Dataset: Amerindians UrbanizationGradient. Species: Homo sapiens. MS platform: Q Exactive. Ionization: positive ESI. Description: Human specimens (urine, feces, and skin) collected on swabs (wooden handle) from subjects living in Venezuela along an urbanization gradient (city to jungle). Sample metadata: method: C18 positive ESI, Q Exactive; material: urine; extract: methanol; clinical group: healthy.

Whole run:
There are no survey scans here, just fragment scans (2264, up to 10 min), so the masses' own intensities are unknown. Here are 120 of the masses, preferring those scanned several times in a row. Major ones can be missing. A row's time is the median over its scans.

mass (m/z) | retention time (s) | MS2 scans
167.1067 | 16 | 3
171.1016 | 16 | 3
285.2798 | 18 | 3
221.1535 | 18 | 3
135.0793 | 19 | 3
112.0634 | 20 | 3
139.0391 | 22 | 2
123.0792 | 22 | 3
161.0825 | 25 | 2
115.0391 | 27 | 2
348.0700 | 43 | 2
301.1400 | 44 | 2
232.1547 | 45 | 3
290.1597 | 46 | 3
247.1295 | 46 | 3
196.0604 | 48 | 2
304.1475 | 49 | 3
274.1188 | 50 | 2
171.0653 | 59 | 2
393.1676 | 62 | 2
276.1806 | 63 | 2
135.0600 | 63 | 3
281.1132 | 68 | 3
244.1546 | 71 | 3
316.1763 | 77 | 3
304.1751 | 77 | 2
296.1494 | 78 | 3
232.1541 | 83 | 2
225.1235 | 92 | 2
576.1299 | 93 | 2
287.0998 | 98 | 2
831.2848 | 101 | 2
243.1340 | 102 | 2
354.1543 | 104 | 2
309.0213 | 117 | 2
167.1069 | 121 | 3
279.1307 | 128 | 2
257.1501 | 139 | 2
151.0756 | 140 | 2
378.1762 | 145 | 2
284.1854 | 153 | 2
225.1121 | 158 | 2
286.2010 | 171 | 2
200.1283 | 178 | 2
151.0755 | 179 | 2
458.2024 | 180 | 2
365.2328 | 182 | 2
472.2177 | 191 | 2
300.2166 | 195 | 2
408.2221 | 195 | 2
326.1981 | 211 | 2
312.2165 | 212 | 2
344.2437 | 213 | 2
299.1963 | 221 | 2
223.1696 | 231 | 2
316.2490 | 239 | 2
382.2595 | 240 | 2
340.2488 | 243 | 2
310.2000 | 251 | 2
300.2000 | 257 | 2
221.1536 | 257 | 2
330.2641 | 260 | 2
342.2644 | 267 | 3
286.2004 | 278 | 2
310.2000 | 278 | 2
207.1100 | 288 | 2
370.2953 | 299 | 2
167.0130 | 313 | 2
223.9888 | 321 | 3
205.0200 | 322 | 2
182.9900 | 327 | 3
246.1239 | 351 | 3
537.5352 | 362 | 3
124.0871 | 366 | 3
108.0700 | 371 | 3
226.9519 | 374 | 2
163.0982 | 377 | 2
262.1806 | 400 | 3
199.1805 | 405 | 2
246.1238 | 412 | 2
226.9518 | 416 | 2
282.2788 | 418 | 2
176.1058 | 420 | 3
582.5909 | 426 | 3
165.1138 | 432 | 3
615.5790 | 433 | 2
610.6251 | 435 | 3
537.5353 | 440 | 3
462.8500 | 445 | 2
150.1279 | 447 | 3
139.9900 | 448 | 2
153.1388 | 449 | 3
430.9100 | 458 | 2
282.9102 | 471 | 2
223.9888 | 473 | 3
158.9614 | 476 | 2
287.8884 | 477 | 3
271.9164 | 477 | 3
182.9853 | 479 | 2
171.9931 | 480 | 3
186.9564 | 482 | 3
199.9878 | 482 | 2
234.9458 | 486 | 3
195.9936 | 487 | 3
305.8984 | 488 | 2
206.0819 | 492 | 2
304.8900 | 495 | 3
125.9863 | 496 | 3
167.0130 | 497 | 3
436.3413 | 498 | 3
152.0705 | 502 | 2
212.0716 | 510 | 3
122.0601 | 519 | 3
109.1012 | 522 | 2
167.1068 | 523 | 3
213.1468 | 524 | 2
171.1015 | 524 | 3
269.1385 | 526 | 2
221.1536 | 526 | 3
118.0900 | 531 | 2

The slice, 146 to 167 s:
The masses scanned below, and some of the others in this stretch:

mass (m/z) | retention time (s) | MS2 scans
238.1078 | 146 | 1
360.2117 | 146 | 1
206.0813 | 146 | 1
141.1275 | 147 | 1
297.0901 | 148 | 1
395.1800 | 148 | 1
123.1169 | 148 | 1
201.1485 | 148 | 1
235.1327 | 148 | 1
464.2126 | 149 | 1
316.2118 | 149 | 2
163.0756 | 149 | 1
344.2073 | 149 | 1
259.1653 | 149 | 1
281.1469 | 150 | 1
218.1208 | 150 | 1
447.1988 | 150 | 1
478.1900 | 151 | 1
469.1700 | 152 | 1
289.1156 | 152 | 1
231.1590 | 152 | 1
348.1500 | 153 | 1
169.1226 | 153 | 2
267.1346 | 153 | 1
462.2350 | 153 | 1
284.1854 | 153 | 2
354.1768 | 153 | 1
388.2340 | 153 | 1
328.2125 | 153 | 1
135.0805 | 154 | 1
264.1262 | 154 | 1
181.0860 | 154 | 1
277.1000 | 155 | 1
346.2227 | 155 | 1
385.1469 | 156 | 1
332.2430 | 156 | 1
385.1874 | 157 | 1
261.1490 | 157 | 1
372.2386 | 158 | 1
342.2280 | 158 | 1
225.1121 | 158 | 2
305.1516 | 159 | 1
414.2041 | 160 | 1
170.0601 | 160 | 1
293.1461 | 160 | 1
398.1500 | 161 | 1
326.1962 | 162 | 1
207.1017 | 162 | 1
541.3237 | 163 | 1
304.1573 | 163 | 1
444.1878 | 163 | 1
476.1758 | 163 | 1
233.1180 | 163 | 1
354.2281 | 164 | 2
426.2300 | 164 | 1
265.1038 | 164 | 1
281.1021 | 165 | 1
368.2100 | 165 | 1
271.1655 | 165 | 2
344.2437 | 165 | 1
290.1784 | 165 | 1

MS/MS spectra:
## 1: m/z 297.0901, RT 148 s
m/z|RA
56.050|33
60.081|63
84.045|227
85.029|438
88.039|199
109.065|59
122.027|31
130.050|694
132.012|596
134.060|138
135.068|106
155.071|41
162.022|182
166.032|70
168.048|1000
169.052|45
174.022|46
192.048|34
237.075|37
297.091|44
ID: Precursor loses C5H7NO3 to 168.048. Formula candidates: C13H17N2O4S+ 0.70. If right, neutral C13H16N2O4S, [M+H]+. If C13H17N2O4S+: fragment formulas: 174.022 C6H8NO3S+, 168.048 C8H10NOS+, 166.032 C8H8NOS+, 162.022 C5H8NO3S+, 155.071 C8H11O3+, 134.060 C8H8NO+, 132.012 C4H6NO2S+, 130.050 C5H8NO3+, 109.065 C7H9O+, 88.039 C3H6NO2+, 85.029 C4H5O2+, 84.045 C4H6NO+, 60.081 C3H10N+. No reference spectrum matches.

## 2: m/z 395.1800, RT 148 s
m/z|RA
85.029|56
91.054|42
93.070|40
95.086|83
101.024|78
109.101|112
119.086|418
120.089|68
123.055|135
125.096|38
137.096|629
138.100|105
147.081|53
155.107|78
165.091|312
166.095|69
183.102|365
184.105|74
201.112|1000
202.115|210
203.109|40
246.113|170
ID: Low-mass fragments fit 119.086 C9H11+, 109.101 C8H13+, 101.024 C4H5O3+, 95.086 C7H11+, 85.029 C4H5O2+. No formula scored well. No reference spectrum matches.

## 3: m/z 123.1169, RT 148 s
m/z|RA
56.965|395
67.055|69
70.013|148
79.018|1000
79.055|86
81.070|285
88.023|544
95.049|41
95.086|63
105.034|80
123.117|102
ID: Tentative composition C9H15+. Much of the strong signal is not assigned to this ion.

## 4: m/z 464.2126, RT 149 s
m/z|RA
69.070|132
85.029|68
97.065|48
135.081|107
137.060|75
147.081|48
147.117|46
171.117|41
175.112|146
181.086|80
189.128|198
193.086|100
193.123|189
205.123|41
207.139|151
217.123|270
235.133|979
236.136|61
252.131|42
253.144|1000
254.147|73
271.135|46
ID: Low-mass fragments fit 85.029 C4H5O2+, 69.070 C5H9+. No formula scored well. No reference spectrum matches.

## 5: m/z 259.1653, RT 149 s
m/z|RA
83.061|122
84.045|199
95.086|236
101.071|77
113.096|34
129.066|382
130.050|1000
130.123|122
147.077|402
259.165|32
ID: Tentatively 4-methylhexanoylglutamine, CCC(C)CCC(=O)NC(CCC(N)=O)C(=O)O or a related isomer (C12H22N2O4, [M+H]+). Likely class: Carboxylic acids and derivatives.
Peak formulas, by exact mass: m/z 259.165 C12H23N2O4+ (precursor); m/z 147.077 C5H11N2O3+; m/z 130.123 C7H16NO+; m/z 130.050 C5H8NO3+; m/z 129.066 C5H9N2O2+; m/z 101.071 C4H9N2O+; m/z 95.086 C7H11+; m/z 84.045 C4H6NO+; m/z 83.061 C4H7N2+

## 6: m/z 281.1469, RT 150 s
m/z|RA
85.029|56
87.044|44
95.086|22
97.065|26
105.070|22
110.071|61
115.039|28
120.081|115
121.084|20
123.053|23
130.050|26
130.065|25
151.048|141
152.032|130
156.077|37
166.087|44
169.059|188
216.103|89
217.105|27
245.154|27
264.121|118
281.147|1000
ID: Elutes with scan 5, and the two masses fit one molecule, C12H22N2O4, as [M+H]+ there and [M+Na]+ here. Likely Gln-C7:0, CCCCCCC(=O)NC(CCC(N)=O)C(=O)O or a close isomer (C12H22N2O4, [M+Na]+).
Peak formulas, by exact mass: m/z 281.147 C12H22N2NaO4+ (precursor); m/z 264.121 C12H19NNaO4+; m/z 169.059 C5H10N2NaO3+; m/z 166.087 C9H12NO2+; m/z 152.032 C5H7NNaO3+; m/z 151.048 C5H8N2NaO2+; m/z 130.065 C9H8N+; m/z 130.050 C5H8NO3+; m/z 123.053 C4H8N2NaO+; m/z 120.081 C8H10N+; m/z 115.039 C5H7O3+; m/z 105.070 C8H9+; m/z 97.065 C6H9O+; m/z 95.086 C7H11+; m/z 87.044 C4H7O2+; m/z 85.029 C4H5O2+

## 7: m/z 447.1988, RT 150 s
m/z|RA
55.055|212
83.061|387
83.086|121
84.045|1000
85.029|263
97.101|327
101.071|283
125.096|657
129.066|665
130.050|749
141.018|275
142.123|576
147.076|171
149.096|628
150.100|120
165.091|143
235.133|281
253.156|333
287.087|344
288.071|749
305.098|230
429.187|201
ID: Tentative composition C19H31N2O10+.
Peak formulas, by exact mass: m/z 429.187 C19H29N2O9+; m/z 305.098 C11H17N2O8+; m/z 288.071 C11H14NO8+; m/z 287.087 C11H15N2O7+; m/z 253.156 C13H21N2O3+; m/z 235.133 C14H19O3+; m/z 165.091 C10H13O2+; m/z 149.096 C10H13O+; m/z 147.076 C5H11N2O3+; m/z 142.123 C8H16NO+; m/z 141.018 C6H5O4+; m/z 130.050 C5H8NO3+; m/z 129.066 C5H9N2O2+; m/z 125.096 C8H13O+; m/z 101.071 C4H9N2O+; m/z 97.101 C7H13+; m/z 85.029 C4H5O2+; m/z 84.045 C4H6NO+; m/z 83.086 C6H11+; m/z 83.061 C4H7N2+; m/z 55.055 C4H7+

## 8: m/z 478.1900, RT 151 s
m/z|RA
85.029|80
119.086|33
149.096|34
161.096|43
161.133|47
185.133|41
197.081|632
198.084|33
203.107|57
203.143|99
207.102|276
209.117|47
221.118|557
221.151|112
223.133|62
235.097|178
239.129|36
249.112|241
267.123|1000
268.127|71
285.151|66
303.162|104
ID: Likely formula C20H28O12 ([M+NH4]+, ion C20H32NO12+).
Peak formulas, by exact mass: m/z 267.123 C14H19O5+; m/z 249.112 C14H17O4+; m/z 235.097 C13H15O4+; m/z 223.133 C13H19O3+; m/z 221.118 C13H17O3+; m/z 209.117 C12H17O3+; m/z 207.102 C12H15O3+; m/z 203.143 C14H19O+; m/z 203.107 C13H15O2+; m/z 197.081 C10H13O4+; m/z 185.133 C14H17+; m/z 161.133 C12H17+; m/z 161.096 C11H13O+; m/z 85.029 C4H5O2+

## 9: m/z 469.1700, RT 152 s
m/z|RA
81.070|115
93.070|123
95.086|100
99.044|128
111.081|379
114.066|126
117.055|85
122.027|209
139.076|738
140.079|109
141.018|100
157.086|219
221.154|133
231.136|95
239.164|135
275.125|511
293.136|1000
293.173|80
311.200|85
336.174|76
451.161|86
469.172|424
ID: Tentative composition C20H30NaO11+.
Peak formulas, by exact mass: m/z 469.172 C20H30NaO11+ (precursor); m/z 293.173 C15H26NaO4+; m/z 293.136 C14H22NaO5+; m/z 275.125 C14H20NaO4+; m/z 239.164 C14H23O3+; m/z 231.136 C13H20NaO2+; m/z 221.154 C14H21O2+; m/z 157.086 C8H13O3+; m/z 141.018 C6H5O4+; m/z 139.076 C8H11O2+; m/z 117.055 C5H9O3+; m/z 111.081 C7H11O+; m/z 99.044 C5H7O2+; m/z 95.086 C7H11+; m/z 93.070 C7H9+; m/z 81.070 C6H9+

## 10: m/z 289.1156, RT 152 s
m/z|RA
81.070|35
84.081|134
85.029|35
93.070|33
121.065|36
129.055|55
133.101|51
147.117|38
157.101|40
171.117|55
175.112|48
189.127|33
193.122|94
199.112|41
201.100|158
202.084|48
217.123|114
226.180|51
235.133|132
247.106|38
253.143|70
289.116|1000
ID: Tentative composition C13H18N2NaO4+. Another ion of the same compound would help confirm this.
Peak formulas, by exact mass: m/z 289.116 C13H18N2NaO4+ (precursor); m/z 247.106 C11H16N2NaO3+; m/z 202.084 C10H13NNaO2+; m/z 201.100 C10H14N2NaO+; m/z 193.122 C12H17O2+; m/z 175.112 C12H15O+; m/z 157.101 C12H13+; m/z 147.117 C11H15+; m/z 133.101 C10H13+; m/z 129.055 C6H9O3+; m/z 121.065 C8H9O+; m/z 93.070 C7H9+; m/z 85.029 C4H5O2+; m/z 84.081 C5H10N+; m/z 81.070 C6H9+

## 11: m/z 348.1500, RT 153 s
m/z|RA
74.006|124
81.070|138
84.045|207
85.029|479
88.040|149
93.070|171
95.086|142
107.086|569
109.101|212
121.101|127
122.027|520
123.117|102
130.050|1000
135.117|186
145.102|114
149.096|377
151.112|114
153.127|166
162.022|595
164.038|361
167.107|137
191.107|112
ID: Tentative composition C15H26NO6S+. A better scan would help confirm this.
Peak formulas, by exact mass: m/z 191.107 C12H15O2+; m/z 167.107 C10H15O2+; m/z 164.038 C5H10NO3S+; m/z 162.022 C5H8NO3S+; m/z 153.127 C10H17O+; m/z 151.112 C10H15O+; m/z 149.096 C10H13O+; m/z 145.102 C11H13+; m/z 135.117 C10H15+; m/z 130.050 C5H8NO3+; m/z 123.117 C9H15+; m/z 122.027 C3H8NO2S+; m/z 121.101 C9H13+; m/z 109.101 C8H13+; m/z 107.086 C8H11+; m/z 95.086 C7H11+; m/z 93.070 C7H9+; m/z 88.040 C3H6NO2+; m/z 85.029 C4H5O2+; m/z 84.045 C4H6NO+; m/z 81.070 C6H9+; m/z 74.006 C2H4NS+

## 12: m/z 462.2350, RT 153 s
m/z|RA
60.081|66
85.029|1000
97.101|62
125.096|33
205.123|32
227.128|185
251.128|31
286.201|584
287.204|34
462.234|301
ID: Likely formula C21H35NO10 ([M+H]+, ion C21H36NO10+).
Peak formulas, by exact mass: m/z 462.234 C21H36NO10+ (precursor); m/z 286.201 C15H28NO4+; m/z 227.128 C12H19O4+; m/z 97.101 C7H13+; m/z 85.029 C4H5O2+; m/z 60.081 C3H10N+

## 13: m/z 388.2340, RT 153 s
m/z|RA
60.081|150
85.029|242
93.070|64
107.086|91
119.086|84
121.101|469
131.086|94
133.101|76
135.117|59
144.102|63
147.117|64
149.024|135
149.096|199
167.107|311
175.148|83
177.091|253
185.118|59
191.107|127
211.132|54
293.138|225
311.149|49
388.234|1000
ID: A weak lead: CAR 12:2;O3, C19H33NO7, [M+H]+.
Peak formulas, by exact mass: m/z 388.234 C19H34NO7+ (precursor); m/z 311.149 C16H23O6+; m/z 293.138 C16H21O5+; m/z 211.132 C12H19O3+; m/z 191.107 C12H15O2+; m/z 185.118 C10H17O3+; m/z 177.091 C11H13O2+; m/z 175.148 C13H19+; m/z 167.107 C10H15O2+; m/z 149.096 C10H13O+; m/z 149.024 C8H5O3+; m/z 147.117 C11H15+; m/z 144.102 C7H14NO2+; m/z 135.117 C10H15+; m/z 133.101 C10H13+; m/z 131.086 C10H11+; m/z 121.101 C9H13+; m/z 119.086 C9H11+; m/z 107.086 C8H11+; m/z 93.070 C7H9+; m/z 85.029 C4H5O2+; m/z 60.081 C3H10N+

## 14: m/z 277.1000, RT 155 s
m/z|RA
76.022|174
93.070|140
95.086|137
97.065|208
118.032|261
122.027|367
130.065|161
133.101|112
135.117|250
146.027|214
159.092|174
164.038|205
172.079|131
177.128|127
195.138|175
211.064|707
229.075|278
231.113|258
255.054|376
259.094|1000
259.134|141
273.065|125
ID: Low-mass fragments fit 159.092 C10H11N2+, 135.117 C10H15+, 133.101 C10H13+, 130.065 C9H8N+, 95.086 C7H11+, 93.070 C7H9+. No formula scored well. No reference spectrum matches.

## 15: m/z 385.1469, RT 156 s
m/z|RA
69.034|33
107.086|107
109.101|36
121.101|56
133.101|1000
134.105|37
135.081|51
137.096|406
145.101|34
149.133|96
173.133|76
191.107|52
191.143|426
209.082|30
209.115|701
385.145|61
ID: Likely formula C16H26O9 ([M+Na]+, ion C16H26NaO9+).
Peak formulas, by exact mass: m/z 385.145 C16H26NaO9+ (precursor); m/z 209.115 C10H18NaO3+; m/z 191.143 C13H19O+; m/z 191.107 C12H15O2+; m/z 173.133 C13H17+; m/z 149.133 C11H17+; m/z 137.096 C9H13O+; m/z 135.081 C9H11O+; m/z 133.101 C10H13+; m/z 121.101 C9H13+; m/z 107.086 C8H11+

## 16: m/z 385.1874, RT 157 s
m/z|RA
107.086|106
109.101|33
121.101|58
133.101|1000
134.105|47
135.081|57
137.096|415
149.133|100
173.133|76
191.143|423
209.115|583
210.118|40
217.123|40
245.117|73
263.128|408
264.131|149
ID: Likely formula C19H28O8 ([M+H]+, ion C19H29O8+). A better scan would help confirm this.
Possible structures for C19H28O8 [M+H]+ (probability): CC1=CC(=O)CC(C)(C)C1C=CC(C)OC1OC(C(=O)O)C(O)C(O)C1O (in silico): 0.11; none of these: 0.89
Peak formulas, by exact mass: m/z 263.128 C15H19O4+; m/z 191.143 C13H19O+; m/z 173.133 C13H17+; m/z 149.133 C11H17+; m/z 137.096 C9H13O+; m/z 135.081 C9H11O+; m/z 133.101 C10H13+; m/z 121.101 C9H13+; m/z 107.086 C8H11+

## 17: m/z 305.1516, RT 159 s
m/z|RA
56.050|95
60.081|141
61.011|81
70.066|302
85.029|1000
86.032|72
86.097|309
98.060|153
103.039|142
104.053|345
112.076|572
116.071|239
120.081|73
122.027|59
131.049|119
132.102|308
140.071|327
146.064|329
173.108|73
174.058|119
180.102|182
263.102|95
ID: Tentative composition C16H21N2O4+. This spectrum alone may not be enough to confirm it.
Peak formulas, by exact mass: m/z 263.102 C13H15N2O4+; m/z 180.102 C10H14NO2+; m/z 173.108 C11H13N2+; m/z 140.071 C7H10NO2+; m/z 132.102 C6H14NO2+; m/z 131.049 C9H7O+; m/z 120.081 C8H10N+; m/z 116.071 C5H10NO2+; m/z 112.076 C6H10NO+; m/z 103.039 C4H7O3+; m/z 98.060 C5H8NO+; m/z 86.097 C5H12N+; m/z 85.029 C4H5O2+; m/z 70.066 C4H8N+; m/z 60.081 C3H10N+; m/z 56.050 C3H6N+

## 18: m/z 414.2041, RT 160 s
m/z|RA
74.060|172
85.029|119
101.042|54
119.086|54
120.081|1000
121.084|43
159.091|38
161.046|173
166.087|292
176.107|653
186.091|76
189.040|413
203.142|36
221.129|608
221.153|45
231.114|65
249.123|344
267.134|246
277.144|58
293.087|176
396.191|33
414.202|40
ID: Likely Phe-Thr-Phe, CC(O)C(NC(=O)C(N)Cc1ccccc1)C(=O)NC(Cc1ccccc1)C(=O)O or a close isomer (C22H27N3O5, [M+H]+).
Peak formulas, by exact mass: m/z 414.202 C22H28N3O5+ (precursor); m/z 277.144 C16H21O4+; m/z 267.134 C13H19N2O4+; m/z 249.123 C13H17N2O3+; m/z 231.114 C13H15N2O2+; m/z 221.129 C12H17N2O2+; m/z 186.091 C12H12NO+; m/z 176.107 C11H14NO+; m/z 166.087 C9H12NO2+; m/z 161.046 C6H9O5+; m/z 120.081 C8H10N+; m/z 119.086 C9H11+; m/z 85.029 C4H5O2+; m/z 74.060 C3H8NO+

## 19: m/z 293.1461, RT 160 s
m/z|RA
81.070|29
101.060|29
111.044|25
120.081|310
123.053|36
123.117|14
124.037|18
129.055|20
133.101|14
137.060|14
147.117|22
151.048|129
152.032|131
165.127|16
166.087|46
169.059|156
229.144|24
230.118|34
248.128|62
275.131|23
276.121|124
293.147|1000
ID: Likely formula C13H22N2O4 ([M+Na]+, ion C13H22N2NaO4+). A better scan would help confirm this.
Peak formulas, by exact mass: m/z 293.147 C13H22N2NaO4+ (precursor); m/z 276.121 C13H19NNaO4+; m/z 229.144 C12H21O4+; m/z 169.059 C5H10N2NaO3+; m/z 166.087 C9H12NO2+; m/z 165.127 C11H17O+; m/z 152.032 C5H7NNaO3+; m/z 151.048 C5H8N2NaO2+; m/z 147.117 C11H15+; m/z 137.060 C8H9O2+; m/z 133.101 C10H13+; m/z 129.055 C6H9O3+; m/z 124.037 C4H7NNaO2+; m/z 123.117 C9H15+; m/z 123.053 C4H8N2NaO+; m/z 120.081 C8H10N+; m/z 111.044 C6H7O2+; m/z 101.060 C5H9O2+; m/z 81.070 C6H9+

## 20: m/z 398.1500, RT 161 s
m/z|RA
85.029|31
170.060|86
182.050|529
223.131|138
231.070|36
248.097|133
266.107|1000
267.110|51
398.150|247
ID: [M+H]+ of C16H23N5O5S; best candidate, uncertain: 2-Methylthioribosyl-trans-zeatin, CSc1nc(NCC=C(C)CO)c2ncn(C3OC(CO)C(O)C3O)c2n1.
Possible structures for C16H23N5O5S [M+H]+ (probability): 2-Methylthioribosyl-trans-zeatin, CSc1nc(NCC=C(C)CO)c2ncn(C3OC(CO)C(O)C3O)c2n1: 0.69; none of these: 0.31
Peak formulas, by exact mass: m/z 398.150 C16H24N5O5S+ (precursor); m/z 266.107 C11H16N5OS+; m/z 223.131 C11H17N3O2+•; m/z 182.050 C6H8N5S+

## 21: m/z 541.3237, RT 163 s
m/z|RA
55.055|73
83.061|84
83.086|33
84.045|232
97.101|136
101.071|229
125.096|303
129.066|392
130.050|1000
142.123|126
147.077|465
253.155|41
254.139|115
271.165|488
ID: Tentative composition C26H45N4O8+.
Peak formulas, by exact mass: m/z 271.165 C13H23N2O4+; m/z 254.139 C13H20NO4+; m/z 253.155 C13H21N2O3+; m/z 147.077 C5H11N2O3+; m/z 142.123 C8H16NO+; m/z 130.050 C5H8NO3+; m/z 129.066 C5H9N2O2+; m/z 125.096 C8H13O+; m/z 101.071 C4H9N2O+; m/z 97.101 C7H13+; m/z 84.045 C4H6NO+; m/z 83.061 C4H7N2+; m/z 55.055 C4H7+

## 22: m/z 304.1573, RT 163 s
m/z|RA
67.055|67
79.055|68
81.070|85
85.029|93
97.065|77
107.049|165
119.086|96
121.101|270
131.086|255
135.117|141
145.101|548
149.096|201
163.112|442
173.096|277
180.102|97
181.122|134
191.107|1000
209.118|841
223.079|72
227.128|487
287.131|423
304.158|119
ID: Tentative composition C14H26NO4S+. A better scan would help confirm this.
Peak formulas, by exact mass: m/z 304.158 C14H26NO4S+ (precursor); m/z 287.131 C14H23O4S+; m/z 227.128 C12H19O4+; m/z 223.079 C12H15O2S+; m/z 209.118 C12H17O3+; m/z 191.107 C12H15O2+; m/z 181.122 C11H17O2+; m/z 180.102 C10H14NO2+; m/z 173.096 C12H13O+; m/z 163.112 C11H15O+; m/z 149.096 C10H13O+; m/z 145.101 C11H13+; m/z 135.117 C10H15+; m/z 131.086 C10H11+; m/z 121.101 C9H13+; m/z 119.086 C9H11+; m/z 107.049 C7H7O+; m/z 97.065 C6H9O+; m/z 85.029 C4H5O2+; m/z 81.070 C6H9+; m/z 79.055 C6H7+; m/z 67.055 C5H7+

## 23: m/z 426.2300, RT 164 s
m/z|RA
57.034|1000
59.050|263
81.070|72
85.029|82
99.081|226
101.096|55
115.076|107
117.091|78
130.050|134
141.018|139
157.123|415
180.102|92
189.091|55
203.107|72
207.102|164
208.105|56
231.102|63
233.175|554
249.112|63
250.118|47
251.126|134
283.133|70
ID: Low-mass fragments fit 157.123 C9H17O2+, 130.050 C5H8NO3+, 85.029 C4H5O2+, 81.070 C6H9+, 59.050 C3H7O+, 57.034 C3H5O+. Formula candidates: C25H32NO5+ 0.10. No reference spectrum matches.

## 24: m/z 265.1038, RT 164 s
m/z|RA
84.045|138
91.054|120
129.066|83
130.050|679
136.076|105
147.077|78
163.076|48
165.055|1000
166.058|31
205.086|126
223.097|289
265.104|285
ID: Likely formula C12H18O5 ([M+Na]+, ion C12H18NaO5+). A better scan would help confirm this.
Peak formulas, by exact mass: m/z 265.104 C12H18NaO5+ (precursor); m/z 223.097 C12H15O4+; m/z 205.086 C12H13O3+; m/z 165.055 C9H9O3+; m/z 163.076 C10H11O2+; m/z 91.054 C7H7+

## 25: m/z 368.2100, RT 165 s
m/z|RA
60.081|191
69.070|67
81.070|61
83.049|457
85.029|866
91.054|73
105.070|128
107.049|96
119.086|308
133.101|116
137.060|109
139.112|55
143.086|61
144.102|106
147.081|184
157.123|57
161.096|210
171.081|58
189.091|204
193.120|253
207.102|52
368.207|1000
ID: Likely formula C19H29NO6 ([M+H]+, ion C19H30NO6+).
Peak formulas, by exact mass: m/z 368.207 C19H30NO6+ (precursor); m/z 207.102 C12H15O3+; m/z 189.091 C12H13O2+; m/z 171.081 C12H11O+; m/z 161.096 C11H13O+; m/z 157.123 C9H17O2+; m/z 147.081 C10H11O+; m/z 144.102 C7H14NO2+; m/z 143.086 C11H11+; m/z 139.112 C9H15O+; m/z 137.060 C8H9O2+; m/z 133.101 C10H13+; m/z 119.086 C9H11+; m/z 107.049 C7H7O+; m/z 105.070 C8H9+; m/z 91.054 C7H7+; m/z 85.029 C4H5O2+; m/z 83.049 C5H7O+; m/z 81.070 C6H9+; m/z 69.070 C5H9+; m/z 60.081 C3H10N+

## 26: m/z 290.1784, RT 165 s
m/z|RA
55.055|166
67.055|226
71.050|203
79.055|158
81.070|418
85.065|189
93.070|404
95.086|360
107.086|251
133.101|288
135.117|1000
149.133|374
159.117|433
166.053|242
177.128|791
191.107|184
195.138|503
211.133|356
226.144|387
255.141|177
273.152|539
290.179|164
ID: Composition C14H28NO3S+; not identified further. A better scan would help confirm this.
Peak formulas, by exact mass: m/z 290.179 C14H28NO3S+ (precursor); m/z 273.152 C14H25O3S+; m/z 255.141 C14H23O2S+; m/z 226.144 C12H20NO3+; m/z 211.133 C12H19O3+; m/z 195.138 C12H19O2+; m/z 177.128 C12H17O+; m/z 166.053 C5H12NO3S+; m/z 159.117 C12H15+; m/z 149.133 C11H17+; m/z 135.117 C10H15+; m/z 133.101 C10H13+; m/z 107.086 C8H11+; m/z 95.086 C7H11+; m/z 93.070 C7H9+; m/z 85.065 C5H9O+; m/z 81.070 C6H9+; m/z 79.055 C6H7+; m/z 71.050 C4H7O+; m/z 67.055 C5H7+; m/z 55.055 C4H7+

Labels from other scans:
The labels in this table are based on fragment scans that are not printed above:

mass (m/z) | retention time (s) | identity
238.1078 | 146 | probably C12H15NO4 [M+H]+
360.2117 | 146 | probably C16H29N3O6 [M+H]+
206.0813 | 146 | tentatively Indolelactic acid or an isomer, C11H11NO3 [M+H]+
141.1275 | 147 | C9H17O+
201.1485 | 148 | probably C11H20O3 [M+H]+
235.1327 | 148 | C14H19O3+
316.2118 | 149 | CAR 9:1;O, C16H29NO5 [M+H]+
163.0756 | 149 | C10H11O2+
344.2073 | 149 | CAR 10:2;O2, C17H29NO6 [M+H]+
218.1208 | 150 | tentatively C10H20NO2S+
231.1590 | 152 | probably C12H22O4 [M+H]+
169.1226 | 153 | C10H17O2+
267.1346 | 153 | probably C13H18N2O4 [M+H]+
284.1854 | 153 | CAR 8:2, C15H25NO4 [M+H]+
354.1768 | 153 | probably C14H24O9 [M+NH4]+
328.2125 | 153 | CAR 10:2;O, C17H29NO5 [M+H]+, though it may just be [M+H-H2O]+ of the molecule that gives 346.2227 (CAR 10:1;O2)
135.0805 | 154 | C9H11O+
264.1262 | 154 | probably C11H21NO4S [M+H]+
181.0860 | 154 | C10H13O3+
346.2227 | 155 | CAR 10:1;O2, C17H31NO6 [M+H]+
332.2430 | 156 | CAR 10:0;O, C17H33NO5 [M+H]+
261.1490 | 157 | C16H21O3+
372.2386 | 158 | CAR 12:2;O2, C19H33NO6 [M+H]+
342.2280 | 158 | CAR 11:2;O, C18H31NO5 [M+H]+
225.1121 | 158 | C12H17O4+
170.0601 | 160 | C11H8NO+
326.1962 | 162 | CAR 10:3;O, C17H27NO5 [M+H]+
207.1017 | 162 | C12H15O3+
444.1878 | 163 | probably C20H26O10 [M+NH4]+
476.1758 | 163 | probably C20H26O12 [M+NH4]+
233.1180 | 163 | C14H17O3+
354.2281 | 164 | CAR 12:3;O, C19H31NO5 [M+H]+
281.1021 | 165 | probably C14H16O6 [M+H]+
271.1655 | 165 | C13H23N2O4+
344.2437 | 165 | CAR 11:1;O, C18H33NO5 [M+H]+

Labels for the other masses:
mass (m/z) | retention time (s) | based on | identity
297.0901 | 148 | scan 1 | unassigned
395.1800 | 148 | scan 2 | unassigned
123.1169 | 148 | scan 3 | tentatively C9H15+ (the spectrum may be mixed)
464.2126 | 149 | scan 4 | unassigned
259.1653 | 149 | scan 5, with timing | tentatively 4-methylhexanoylglutamine or an isomer, C12H22N2O4 [M+H]+, though it may just be [M+H]+ of the molecule that gives 281.1469 (likely Gln-C7:0 or an isomer)
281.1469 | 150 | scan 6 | likely Gln-C7:0 or an isomer, C12H22N2O4 [M+Na]+
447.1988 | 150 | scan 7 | tentatively C19H31N2O10+
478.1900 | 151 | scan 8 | probably C20H28O12 [M+NH4]+
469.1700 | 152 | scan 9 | tentatively C20H30NaO11+
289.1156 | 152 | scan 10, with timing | probably [M+Na]+ of the molecule that gives 267.1346 (C13H18N2O4)
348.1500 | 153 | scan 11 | tentatively C15H26NO6S+
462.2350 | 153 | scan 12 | probably C21H35NO10 [M+H]+
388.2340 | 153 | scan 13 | tentatively CAR 12:2;O3, C19H33NO7 [M+H]+
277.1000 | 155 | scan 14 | unassigned
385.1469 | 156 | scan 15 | probably C16H26O9 [M+Na]+
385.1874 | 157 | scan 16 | probably C19H28O8 [M+H]+
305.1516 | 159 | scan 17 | tentatively C16H21N2O4+
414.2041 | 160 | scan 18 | likely Phe-Thr-Phe or an isomer, C22H27N3O5 [M+H]+
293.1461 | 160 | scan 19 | probably C13H22N2O4 [M+Na]+
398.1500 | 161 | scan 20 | tentatively 2-Methylthioribosyl-trans-zeatin, C16H23N5O5S [M+H]+
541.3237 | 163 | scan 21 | tentatively C26H45N4O8+
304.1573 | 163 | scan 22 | tentatively C14H26NO4S+
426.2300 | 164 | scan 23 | unassigned
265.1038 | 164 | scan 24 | probably C12H18O5 [M+Na]+
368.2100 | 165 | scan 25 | probably C19H29NO6 [M+H]+
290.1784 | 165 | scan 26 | probably C14H28NO3S+

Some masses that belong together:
- At 153 s, 2 masses probably come from one molecule, C13H18N2O4: 267.1346 [M+H]+ and 289.1156 [M+Na]+.